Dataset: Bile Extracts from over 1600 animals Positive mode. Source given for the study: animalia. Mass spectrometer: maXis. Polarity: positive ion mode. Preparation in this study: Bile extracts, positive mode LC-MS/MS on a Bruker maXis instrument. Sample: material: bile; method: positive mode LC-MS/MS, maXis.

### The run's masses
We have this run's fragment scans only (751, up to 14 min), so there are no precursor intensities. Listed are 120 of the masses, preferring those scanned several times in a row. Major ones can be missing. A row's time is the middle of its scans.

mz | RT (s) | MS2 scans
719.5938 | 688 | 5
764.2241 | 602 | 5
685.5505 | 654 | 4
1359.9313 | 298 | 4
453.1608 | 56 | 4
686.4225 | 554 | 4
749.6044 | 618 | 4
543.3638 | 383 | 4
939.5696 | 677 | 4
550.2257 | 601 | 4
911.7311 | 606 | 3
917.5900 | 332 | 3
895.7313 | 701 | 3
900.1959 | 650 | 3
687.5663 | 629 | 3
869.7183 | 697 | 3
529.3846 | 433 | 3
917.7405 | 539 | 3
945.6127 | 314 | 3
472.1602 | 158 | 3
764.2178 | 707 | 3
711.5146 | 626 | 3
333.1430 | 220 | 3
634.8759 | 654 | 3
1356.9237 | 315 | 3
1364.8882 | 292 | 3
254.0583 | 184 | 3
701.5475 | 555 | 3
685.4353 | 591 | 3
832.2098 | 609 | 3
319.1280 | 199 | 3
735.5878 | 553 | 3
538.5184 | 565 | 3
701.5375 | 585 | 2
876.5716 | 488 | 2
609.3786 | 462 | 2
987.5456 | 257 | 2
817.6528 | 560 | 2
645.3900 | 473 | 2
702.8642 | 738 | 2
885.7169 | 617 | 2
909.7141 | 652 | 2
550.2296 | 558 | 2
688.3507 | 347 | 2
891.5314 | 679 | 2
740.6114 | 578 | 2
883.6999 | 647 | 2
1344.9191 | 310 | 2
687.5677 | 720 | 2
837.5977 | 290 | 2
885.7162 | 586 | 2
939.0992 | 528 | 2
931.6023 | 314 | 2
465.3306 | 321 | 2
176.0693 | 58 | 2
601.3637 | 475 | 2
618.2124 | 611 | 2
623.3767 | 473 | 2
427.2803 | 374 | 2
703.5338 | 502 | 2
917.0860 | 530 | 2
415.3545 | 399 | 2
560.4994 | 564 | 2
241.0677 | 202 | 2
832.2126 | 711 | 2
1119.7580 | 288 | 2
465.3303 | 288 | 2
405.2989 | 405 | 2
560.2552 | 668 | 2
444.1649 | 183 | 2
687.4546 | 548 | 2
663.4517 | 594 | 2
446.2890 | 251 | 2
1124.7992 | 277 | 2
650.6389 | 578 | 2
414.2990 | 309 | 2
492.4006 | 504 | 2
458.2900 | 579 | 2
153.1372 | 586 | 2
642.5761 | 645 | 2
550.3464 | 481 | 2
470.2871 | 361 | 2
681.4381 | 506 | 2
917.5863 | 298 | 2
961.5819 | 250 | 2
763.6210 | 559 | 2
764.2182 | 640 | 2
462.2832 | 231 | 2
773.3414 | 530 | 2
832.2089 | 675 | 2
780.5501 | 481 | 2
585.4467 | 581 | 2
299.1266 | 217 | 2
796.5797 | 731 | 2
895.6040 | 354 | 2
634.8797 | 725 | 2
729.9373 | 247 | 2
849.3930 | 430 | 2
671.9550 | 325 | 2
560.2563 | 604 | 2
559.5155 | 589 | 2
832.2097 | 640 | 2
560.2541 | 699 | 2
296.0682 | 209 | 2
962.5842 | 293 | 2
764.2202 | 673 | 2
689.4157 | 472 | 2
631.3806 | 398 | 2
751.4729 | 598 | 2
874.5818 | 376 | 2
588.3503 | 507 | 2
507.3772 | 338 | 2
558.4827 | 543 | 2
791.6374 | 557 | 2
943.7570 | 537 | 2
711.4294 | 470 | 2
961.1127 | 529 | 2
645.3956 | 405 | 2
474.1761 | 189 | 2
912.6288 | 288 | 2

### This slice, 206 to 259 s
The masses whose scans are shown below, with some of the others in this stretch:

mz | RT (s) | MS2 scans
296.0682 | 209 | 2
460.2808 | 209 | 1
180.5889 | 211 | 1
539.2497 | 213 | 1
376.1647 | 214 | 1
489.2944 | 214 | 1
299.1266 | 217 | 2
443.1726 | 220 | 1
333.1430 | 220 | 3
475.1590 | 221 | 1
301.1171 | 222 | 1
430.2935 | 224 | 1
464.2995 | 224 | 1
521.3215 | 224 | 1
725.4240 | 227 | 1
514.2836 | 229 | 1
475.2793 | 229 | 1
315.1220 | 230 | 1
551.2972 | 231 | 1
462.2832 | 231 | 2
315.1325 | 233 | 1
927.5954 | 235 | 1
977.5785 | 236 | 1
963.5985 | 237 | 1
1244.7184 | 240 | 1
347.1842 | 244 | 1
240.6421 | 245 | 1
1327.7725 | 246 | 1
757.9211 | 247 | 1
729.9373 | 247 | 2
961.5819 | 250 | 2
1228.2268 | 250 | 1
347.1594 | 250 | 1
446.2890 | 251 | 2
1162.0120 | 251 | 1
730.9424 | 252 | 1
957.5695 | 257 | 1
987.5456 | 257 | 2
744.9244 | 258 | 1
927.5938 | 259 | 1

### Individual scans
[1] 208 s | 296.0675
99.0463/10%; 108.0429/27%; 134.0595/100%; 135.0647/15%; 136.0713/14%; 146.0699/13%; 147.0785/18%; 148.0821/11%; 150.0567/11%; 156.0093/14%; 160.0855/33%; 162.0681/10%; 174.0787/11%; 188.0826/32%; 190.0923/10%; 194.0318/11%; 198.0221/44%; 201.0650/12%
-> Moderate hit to Acetyl-sulfamethoxazole, O=C(C)Nc1ccc(S(=O)(=O)Nc2cc(C)on2)cc1; C12H13N3O4S as [M+H]+. The formula is firmer than the structure.
Annotated peaks: 108.0429 C6H6NO+; 134.0595 C8H8NO+; 146.0699 C8H8N3+; 156.0093 C6H6NO2S+; 160.0855 C9H10N3+; 198.0221 C8H8NO3S+ loss of C4H6N2O; 201.0650 C11H9N2O2+ loss of CH5NO2S

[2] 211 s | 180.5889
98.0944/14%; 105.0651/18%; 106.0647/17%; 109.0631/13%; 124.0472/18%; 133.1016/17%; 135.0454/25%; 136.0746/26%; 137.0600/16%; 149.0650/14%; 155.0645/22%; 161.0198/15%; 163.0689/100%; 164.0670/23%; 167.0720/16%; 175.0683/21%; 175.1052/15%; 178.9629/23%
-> No annotation.

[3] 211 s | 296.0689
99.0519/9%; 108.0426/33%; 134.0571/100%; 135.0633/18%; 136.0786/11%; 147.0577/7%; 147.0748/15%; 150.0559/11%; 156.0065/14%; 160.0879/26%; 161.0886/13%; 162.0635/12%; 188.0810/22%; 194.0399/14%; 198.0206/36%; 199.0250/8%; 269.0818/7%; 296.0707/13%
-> Tentative: Acetyl-sulfamethoxazole (C12H13N3O4S, [M+H]+), CC(=O)Nc1ccc(S(=O)(=O)Nc2cc(C)on2)cc1, or a close isomer.
Annotated peaks: 188.0810 C10H10N3O+; 198.0206 C8H8NO3S+ loss of C4H6N2O; 296.0707 precursor

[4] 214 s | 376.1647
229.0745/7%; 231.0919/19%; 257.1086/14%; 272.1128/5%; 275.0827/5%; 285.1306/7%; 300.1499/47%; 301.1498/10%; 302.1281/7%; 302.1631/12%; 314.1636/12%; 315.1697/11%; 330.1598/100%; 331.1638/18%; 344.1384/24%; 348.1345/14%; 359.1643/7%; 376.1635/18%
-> Likely formula C19H22FN3O4 ([M+H]+, ion C19H23FN3O4+).
Chance of each structure for C19H22FN3O4 [M+H]+: CC[N+]1([O-])CCN(c2cc3c(cc2F)c(=O)c(C(=O)O)cn3C2CC2)CC1 (0.38); CC1CCc2c(N3CC[N+](C)([O-])CC3)c(F)cc3c(=O)c(C(=O)O)cn1c23 (in silico) (0.04); not listed (0.58)
Annotated peaks: 257.1086 C15H14FN2O+; 275.0827 C14H12FN2O3+; 300.1499 C17H19FN3O+ loss of C2H4O3; 302.1631 C17H21FN3O+ loss of C2H2O3; 314.1636 C18H21FN3O+ loss of CH2O3; 315.1697 C18H23N2O3+ loss of CFNO; 330.1598 C18H21FN3O2+ loss of CH2O2; 344.1384 C18H19FN3O3+ loss of CH4O; 348.1345 C17H19FN3O4+ loss of C2H4; 376.1635 precursor

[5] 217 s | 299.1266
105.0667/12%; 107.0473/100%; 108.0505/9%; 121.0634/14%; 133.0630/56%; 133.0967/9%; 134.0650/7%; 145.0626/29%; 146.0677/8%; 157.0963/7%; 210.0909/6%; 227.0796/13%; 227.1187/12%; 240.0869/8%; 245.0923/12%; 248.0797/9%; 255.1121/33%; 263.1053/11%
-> Ion formula probably C18H19O4+. This ion alone may not settle the call.
Annotated peaks: 107.0473 C7H7O+; 121.0634 C8H9O+; 133.0630 C9H9O+; 145.0626 C10H9O+; 263.1053 C18H15O2+ loss of 2 H2O

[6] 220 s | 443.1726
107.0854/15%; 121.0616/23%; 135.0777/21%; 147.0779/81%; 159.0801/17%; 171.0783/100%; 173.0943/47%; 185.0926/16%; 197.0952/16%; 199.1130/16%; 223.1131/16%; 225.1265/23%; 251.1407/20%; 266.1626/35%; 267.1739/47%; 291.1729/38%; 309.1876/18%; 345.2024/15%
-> Fragments with one fitting formula: 107.0854 C8H11+. Formula candidates: C22H27N4O4S+, score 0.18.

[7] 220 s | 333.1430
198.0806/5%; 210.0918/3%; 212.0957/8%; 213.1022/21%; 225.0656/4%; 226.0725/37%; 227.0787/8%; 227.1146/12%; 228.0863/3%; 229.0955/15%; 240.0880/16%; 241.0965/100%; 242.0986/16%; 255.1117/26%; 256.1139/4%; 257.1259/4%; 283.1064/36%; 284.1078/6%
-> Likely formula C17H20N2O5 ([M+H]+, ion C17H21N2O5+).
Annotated peaks: 213.1022 C13H13N2O+; 229.0955 C13H13N2O2+; 241.0965 C14H13N2O2+ loss of C3H8O3; 255.1117 C15H15N2O2+ loss of C2H6O3; 283.1064 C16H15N2O3+

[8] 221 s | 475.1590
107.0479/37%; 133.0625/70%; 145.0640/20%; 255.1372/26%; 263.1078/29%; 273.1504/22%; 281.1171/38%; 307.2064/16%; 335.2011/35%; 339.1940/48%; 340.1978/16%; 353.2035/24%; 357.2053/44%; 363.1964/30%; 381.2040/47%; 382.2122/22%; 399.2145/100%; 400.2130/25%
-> The ion is C24H27O10+. This scan alone may not settle the call. Much of the strong signal is not assigned to this ion.

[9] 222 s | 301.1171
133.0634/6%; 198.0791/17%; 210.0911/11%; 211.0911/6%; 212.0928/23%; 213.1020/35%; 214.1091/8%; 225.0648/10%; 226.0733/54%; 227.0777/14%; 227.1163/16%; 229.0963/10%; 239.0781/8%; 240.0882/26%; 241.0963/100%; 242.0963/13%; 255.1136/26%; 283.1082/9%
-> Likely formula C16H16N2O4 ([M+H]+, ion C16H17N2O4+).
Annotated peaks: 133.0634 C9H9O+; 210.0911 C14H12NO+ loss of C2H5NO3; 213.1020 C13H13N2O+ loss of C3H4O3; 225.0648 C13H9N2O2+ loss of C3H8O2; 227.1163 C14H15N2O+ loss of C2H2O3; 229.0963 C13H13N2O2+ loss of C3H4O2; 239.0781 C14H11N2O2+ loss of C2H6O2; 241.0963 C14H13N2O2+ loss of C2H4O2; 255.1136 C15H15N2O2+ loss of CH2O2; 283.1082 C16H15N2O3+ loss of H2O

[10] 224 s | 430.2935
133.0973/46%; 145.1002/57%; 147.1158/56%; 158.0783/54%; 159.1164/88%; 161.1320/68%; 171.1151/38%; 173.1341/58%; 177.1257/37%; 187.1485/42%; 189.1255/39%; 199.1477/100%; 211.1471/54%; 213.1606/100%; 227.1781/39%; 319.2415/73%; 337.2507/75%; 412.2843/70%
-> Tentatively glycohyocholic acid, CC(CCC(=O)NCC(=O)O)C1CCC2C3C(O)C(O)C4CC(O)CCC4(C)C3CCC12C (C26H43NO6, [M+H-2H2O]+).
Chance of each structure for C26H43NO6 [M+H-2H2O]+: glycohyocholic acid, CC(CCC(=O)NCC(=O)O)C1CCC2C3C(O)C(O)C4CC(O)CCC4(C)C3CCC12C (0.56); not listed (0.44)
Annotated peaks: 145.1002 C11H13+; 147.1158 C11H15+; 159.1164 C12H15+; 161.1320 C12H17+; 171.1151 C13H15+; 177.1257 C12H17O+; 187.1485 C14H19+; 189.1255 C13H17O+; 199.1477 C15H19+; 211.1471 C16H19+; 213.1606 C16H21+; 227.1781 C17H23+; 319.2415 C24H31+; 337.2507 C24H33O+ loss of C2H7NO3; 412.2843 C26H38NO3+ loss of H2O

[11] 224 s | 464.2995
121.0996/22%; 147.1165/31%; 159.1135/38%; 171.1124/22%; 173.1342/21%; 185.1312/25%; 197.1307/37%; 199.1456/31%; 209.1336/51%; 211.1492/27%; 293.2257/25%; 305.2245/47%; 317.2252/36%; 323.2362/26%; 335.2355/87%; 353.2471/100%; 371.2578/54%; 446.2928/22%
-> Likely formula C26H41NO6 ([M+H]+, ion C26H42NO6+).
Chance of each structure for C26H41NO6 [M+H]+: CC(CCC(=O)NCC(=O)O)C1CCC2C3C(=O)CC4CC(O)CCC4(CO)C3CCC12C (in silico) (0.10); 7-oxo-glycodeoxycholate, CC(CCC(=O)NCC(=O)O)C1CCC2C3C(=O)CC4CC(O)CCC4(C)C3CC(O)C12C (0.03); not listed (0.87)
Annotated peaks: 121.0996 C9H13+; 147.1165 C11H15+; 185.1312 C14H17+; 197.1307 C15H17+; 199.1456 C15H19+; 305.2245 C23H29+; 317.2252 C24H29+; 323.2362 C23H31O+; 335.2355 C24H31O+; 353.2471 C24H33O2+; 371.2578 C24H35O3+ loss of C2H7NO3

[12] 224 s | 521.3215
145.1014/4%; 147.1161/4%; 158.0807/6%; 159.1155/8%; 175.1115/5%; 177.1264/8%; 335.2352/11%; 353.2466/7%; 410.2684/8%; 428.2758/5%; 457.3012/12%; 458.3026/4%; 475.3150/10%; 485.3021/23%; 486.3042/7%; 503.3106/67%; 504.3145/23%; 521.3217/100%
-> Losses from the precursor: H2O to 503.3106, 2 H2O to 485.3021, CH2O2 to 475.3150, CH2O2 + H2O to 457.3012. Formula candidates: C28H45N2O7+, score 0.89. Under C28H45N2O7+: fragments: 503.3106 C28H43N2O6+, 485.3021 C28H41N2O5+, 475.3150 C27H43N2O5+, 457.3012 C27H41N2O4+, 428.2758 C26H38NO4+, 410.2684 C26H36NO3+, 353.2466 C24H33O2+, 177.1264 C12H17O+, 175.1115 C12H15O+, 159.1155 C12H15+, 158.0807 C7H12NO3+, 147.1161 C11H15+, 145.1014 C11H13+.

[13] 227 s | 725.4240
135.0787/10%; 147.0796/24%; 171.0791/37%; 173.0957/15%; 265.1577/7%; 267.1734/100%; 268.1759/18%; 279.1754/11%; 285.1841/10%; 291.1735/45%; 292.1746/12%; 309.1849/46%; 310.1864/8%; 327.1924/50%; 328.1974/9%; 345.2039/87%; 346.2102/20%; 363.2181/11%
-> Ion formula probably C42H61O10+. This ion alone may not settle the call.
Annotated peaks: 135.0787 C9H11O+; 147.0796 C10H11O+; 171.0791 C12H11O+; 173.0957 C12H13O+; 265.1577 C19H21O+; 267.1734 C19H23O+; 279.1754 C20H23O+; 285.1841 C19H25O2+; 291.1735 C21H23O+; 309.1849 C21H25O2+; 327.1924 C21H27O3+; 345.2039 C21H29O4+; 363.2181 C21H31O5+

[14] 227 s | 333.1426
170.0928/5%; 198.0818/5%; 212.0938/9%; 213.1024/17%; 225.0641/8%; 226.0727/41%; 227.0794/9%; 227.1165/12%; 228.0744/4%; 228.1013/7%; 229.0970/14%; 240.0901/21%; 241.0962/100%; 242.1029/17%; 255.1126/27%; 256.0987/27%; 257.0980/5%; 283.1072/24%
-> Likely formula C17H20N2O5 ([M+H]+, ion C17H21N2O5+).
Annotated peaks: 213.1024 C13H13N2O+; 227.0794 C13H11N2O2+; 227.1165 C14H15N2O+; 228.1013 C14H14NO2+; 229.0970 C13H13N2O2+; 241.0962 C14H13N2O2+ loss of C3H8O3; 242.1029 C11H16NO5+ loss of C6H5N; 255.1126 C15H15N2O2+ loss of C2H6O3; 283.1072 C16H15N2O3+

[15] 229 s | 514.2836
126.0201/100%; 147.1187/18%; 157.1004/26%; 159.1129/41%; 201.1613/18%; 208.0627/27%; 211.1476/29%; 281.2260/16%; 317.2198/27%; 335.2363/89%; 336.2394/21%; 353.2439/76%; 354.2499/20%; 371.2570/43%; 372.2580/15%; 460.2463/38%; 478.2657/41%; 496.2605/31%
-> Tentatively 7-oxo-taurodeoxycholate, CC(CCC(=O)NCCS(=O)(=O)O)C1CCC2C3C(=O)CC4CC(O)CCC4(C)C3CC(O)C12C (C26H43NO7S, [M+H]+).
Chance of each structure for C26H43NO7S [M+H]+: 7-oxo-taurodeoxycholate, CC(CCC(=O)NCCS(=O)(=O)O)C1CCC2C3C(=O)CC4CC(O)CCC4(C)C3CC(O)C12C (0.62); not listed (0.38)
Annotated peaks: 126.0201 C2H8NO3S+; 147.1187 C8H19S+; 157.1004 C12H13+; 201.1613 C15H21+; 208.0627 C7H14NO4S+; 211.1476 C16H19+; 353.2439 C24H33O2+

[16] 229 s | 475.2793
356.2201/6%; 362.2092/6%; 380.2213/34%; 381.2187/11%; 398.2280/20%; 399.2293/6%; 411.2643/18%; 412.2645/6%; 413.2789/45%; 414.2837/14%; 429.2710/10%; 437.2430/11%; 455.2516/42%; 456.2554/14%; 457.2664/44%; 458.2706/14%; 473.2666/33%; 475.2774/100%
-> Losses from the precursor: H2O to 457.2664, CH2O2 to 429.2710, CH2O2 + H2O to 411.2643. Formula candidates: C26H39N2O6+, score 0.81. The first would be C26H38N2O6 as [M+H]+. Under C26H39N2O6+: peaks explained: 457.2664 C26H37N2O5+, 429.2710 C25H37N2O4+, 413.2789 C25H37N2O3+, 411.2643 C25H35N2O3+, 398.2280 C24H32NO4+, 381.2187 C23H29N2O3+, 380.2213 C24H30NO3+, 362.2092 C24H28NO2+, 356.2201 C22H30NO3+.

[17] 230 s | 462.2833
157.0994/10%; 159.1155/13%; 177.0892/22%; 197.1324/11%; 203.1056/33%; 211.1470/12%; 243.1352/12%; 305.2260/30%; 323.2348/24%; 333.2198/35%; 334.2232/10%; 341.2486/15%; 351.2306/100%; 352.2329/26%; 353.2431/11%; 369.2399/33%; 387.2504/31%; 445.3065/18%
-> Level 4: C26H40NO6+.
Annotated peaks: 157.0994 C12H13+; 159.1155 C12H15+; 177.0892 C11H13O2+; 197.1324 C15H17+; 203.1056 C13H15O2+; 211.1470 C16H19+; 243.1352 C16H19O2+; 305.2260 C23H29+; 323.2348 C23H31O+; 333.2198 C24H29O+; 341.2486 C23H33O2+; 351.2306 C24H31O2+; 353.2431 C24H33O2+; 369.2399 C24H33O3+ loss of C2H7NO3; 387.2504 C24H35O4+ loss of C2H5NO2

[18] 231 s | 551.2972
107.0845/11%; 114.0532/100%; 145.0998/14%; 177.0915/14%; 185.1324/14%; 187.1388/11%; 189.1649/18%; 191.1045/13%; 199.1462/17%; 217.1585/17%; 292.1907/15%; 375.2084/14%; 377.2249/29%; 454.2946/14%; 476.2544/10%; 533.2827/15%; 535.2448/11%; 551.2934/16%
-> Ion formula probably C26H48O10P+. This ion alone may not settle the call.

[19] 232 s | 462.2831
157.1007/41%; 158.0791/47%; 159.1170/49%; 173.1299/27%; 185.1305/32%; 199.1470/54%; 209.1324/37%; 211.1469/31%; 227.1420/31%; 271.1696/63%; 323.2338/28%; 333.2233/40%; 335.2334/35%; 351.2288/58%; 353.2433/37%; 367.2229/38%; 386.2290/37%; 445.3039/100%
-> Ion formula probably C26H40NO6+.
Annotated peaks: 157.1007 C12H13+; 158.0791 C7H12NO3+; 159.1170 C12H15+; 173.1299 C13H17+; 185.1305 C14H17+; 199.1470 C15H19+; 209.1324 C16H17+; 211.1469 C16H19+; 227.1420 C16H19O+; 271.1696 C18H23O2+; 323.2338 C23H31O+; 333.2233 C17H33O6+; 335.2334 C24H31O+; 351.2288 C24H31O2+; 353.2433 C24H33O2+; 367.2229 C24H31O3+; 386.2290 C23H32NO4+ loss of C3H8O2

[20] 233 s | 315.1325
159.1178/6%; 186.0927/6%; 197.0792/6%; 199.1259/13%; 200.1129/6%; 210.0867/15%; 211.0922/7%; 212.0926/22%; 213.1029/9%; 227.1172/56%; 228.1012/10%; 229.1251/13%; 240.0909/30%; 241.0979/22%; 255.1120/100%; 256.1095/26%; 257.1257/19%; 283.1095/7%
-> Likely formula C17H18N2O4 ([M+H]+, ion C17H19N2O4+). This scan alone may not settle the call.
Annotated peaks: 197.0792 C10H13O4+; 213.1029 C13H13N2O+; 227.1172 C14H15N2O+ loss of C3H4O3; 228.1012 C14H14NO2+ loss of C3H5NO2; 241.0979 C14H13N2O2+ loss of C3H6O2; 255.1120 C15H15N2O2+ loss of C2H4O2; 257.1257 C15H17N2O2+ loss of C2H2O2

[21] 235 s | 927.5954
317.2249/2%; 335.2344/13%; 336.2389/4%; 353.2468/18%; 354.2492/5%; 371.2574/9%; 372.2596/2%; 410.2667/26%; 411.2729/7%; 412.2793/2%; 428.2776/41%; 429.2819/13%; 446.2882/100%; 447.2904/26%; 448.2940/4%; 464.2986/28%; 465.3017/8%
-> Ion formula probably C52H83N2O12+. Class: Steroids and steroid derivatives.
Annotated peaks: 353.2468 C24H33O2+; 371.2574 C24H35O3+; 410.2667 C26H36NO3+; 428.2776 C26H38NO4+; 446.2882 C26H40NO5+; 464.2986 C26H42NO6+

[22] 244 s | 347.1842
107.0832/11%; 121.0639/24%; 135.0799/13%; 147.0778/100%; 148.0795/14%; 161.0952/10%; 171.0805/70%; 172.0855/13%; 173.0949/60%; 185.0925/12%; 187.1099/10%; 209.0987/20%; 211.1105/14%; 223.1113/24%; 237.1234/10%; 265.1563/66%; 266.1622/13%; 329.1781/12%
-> Ion formula probably C20H27O5+. This ion alone may not settle the call.
Annotated peaks: 121.0639 C8H9O+; 135.0799 C9H11O+; 161.0952 C11H13O+; 171.0805 C12H11O+; 173.0949 C12H13O+; 187.1099 C13H15O+; 211.1105 C15H15O+; 265.1563 C19H21O+

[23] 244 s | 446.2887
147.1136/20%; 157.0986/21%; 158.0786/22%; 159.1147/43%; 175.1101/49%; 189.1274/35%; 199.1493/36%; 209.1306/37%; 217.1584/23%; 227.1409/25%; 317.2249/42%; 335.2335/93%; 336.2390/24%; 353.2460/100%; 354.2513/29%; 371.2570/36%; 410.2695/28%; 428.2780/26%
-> Level 3: related to the [M+H-H2O]+ ion of glycohyocholic acid, CC(CCC(=O)NCC(=O)O)C1CCC2C3C(O)C(O)C4CC(O)CCC4(C)C3CCC12C, with -H2 (-2.0157 Da). Ion formula C26H40NO5+. The scaffold is a hypothesis.
Annotated peaks: 159.1147 C12H15+; 175.1101 C12H15O+; 189.1274 C13H17O+; 209.1306 C16H17+; 227.1409 C16H19O+; 317.2249 C24H29+; 335.2335 C24H31O+; 353.2460 C24H33O2+ loss of C2H7NO3; 410.2695 C26H36NO3+ loss of 2 H2O; 428.2780 C26H38NO4+ loss of H2O

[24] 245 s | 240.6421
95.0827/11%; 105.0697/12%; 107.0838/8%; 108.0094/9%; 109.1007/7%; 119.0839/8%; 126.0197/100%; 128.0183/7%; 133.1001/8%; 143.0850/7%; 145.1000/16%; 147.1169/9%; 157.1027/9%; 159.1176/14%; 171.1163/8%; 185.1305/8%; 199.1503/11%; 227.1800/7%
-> Unknown.

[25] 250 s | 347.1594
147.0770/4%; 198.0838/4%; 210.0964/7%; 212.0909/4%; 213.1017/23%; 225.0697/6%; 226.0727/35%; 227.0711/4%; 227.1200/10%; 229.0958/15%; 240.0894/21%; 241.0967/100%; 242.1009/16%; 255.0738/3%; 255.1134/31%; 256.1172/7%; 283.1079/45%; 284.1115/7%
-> Likely formula C18H22N2O5 ([M+H]+, ion C18H23N2O5+).
Annotated peaks: 212.0909 C10H14NO4+; 213.1017 C13H13N2O+; 229.0958 C13H13N2O2+; 241.0967 C14H13N2O2+; 255.1134 C15H15N2O2+ loss of C3H8O3; 283.1079 C16H15N2O3+

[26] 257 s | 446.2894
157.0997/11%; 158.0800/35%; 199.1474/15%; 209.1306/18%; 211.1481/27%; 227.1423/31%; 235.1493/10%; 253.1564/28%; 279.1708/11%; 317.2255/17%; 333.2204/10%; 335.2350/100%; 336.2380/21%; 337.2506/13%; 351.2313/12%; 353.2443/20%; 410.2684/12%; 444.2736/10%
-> The ion is C26H40NO5+.
Annotated peaks: 157.0997 C12H13+; 158.0800 C7H12NO3+; 199.1474 C15H19+; 209.1306 C16H17+; 211.1481 C16H19+; 227.1423 C16H19O+; 253.1564 C18H21O+; 317.2255 C24H29+; 333.2204 C24H29O+; 335.2350 C24H31O+; 337.2506 C24H33O+; 351.2313 C24H31O2+; 353.2443 C24H33O2+ loss of C2H7NO3; 410.2684 C26H36NO3+ loss of 2 H2O

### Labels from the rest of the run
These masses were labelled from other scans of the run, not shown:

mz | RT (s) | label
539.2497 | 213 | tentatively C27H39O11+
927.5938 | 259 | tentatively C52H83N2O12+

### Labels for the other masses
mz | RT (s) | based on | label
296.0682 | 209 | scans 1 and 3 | tentatively Acetyl-sulfamethoxazole or an isomer, C12H13N3O4S [M+H]+
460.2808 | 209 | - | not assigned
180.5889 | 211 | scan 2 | not assigned
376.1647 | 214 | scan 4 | probably C19H22FN3O4 [M+H]+
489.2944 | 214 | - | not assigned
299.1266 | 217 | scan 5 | tentatively C18H19O4+
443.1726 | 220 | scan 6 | not assigned
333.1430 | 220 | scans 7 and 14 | probably C17H20N2O5 [M+H]+
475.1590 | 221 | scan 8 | probably C24H27O10+ (the spectrum may be mixed)
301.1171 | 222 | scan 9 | probably C16H16N2O4 [M+H]+
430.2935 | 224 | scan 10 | tentatively glycohyocholic acid, C26H43NO6 [M+H-2H2O]+
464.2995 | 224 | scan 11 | probably C26H41NO6 [M+H]+
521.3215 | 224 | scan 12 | not assigned
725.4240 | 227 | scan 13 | tentatively C42H61O10+
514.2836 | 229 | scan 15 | tentatively 7-oxo-taurodeoxycholate, C26H43NO7S [M+H]+
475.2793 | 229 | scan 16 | not assigned
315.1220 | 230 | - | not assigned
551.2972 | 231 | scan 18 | tentatively C26H48O10P+
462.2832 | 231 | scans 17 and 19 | C26H40NO6+
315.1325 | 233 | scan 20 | probably C17H18N2O4 [M+H]+
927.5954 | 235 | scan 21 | tentatively C52H83N2O12+
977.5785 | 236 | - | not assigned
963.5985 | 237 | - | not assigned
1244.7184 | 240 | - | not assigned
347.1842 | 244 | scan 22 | tentatively C20H27O5+
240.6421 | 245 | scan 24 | not assigned
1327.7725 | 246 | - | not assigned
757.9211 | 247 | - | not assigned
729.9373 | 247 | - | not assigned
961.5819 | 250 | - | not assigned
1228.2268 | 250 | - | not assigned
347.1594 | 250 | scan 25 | probably C18H22N2O5 [M+H]+
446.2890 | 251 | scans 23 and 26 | C26H40NO5+
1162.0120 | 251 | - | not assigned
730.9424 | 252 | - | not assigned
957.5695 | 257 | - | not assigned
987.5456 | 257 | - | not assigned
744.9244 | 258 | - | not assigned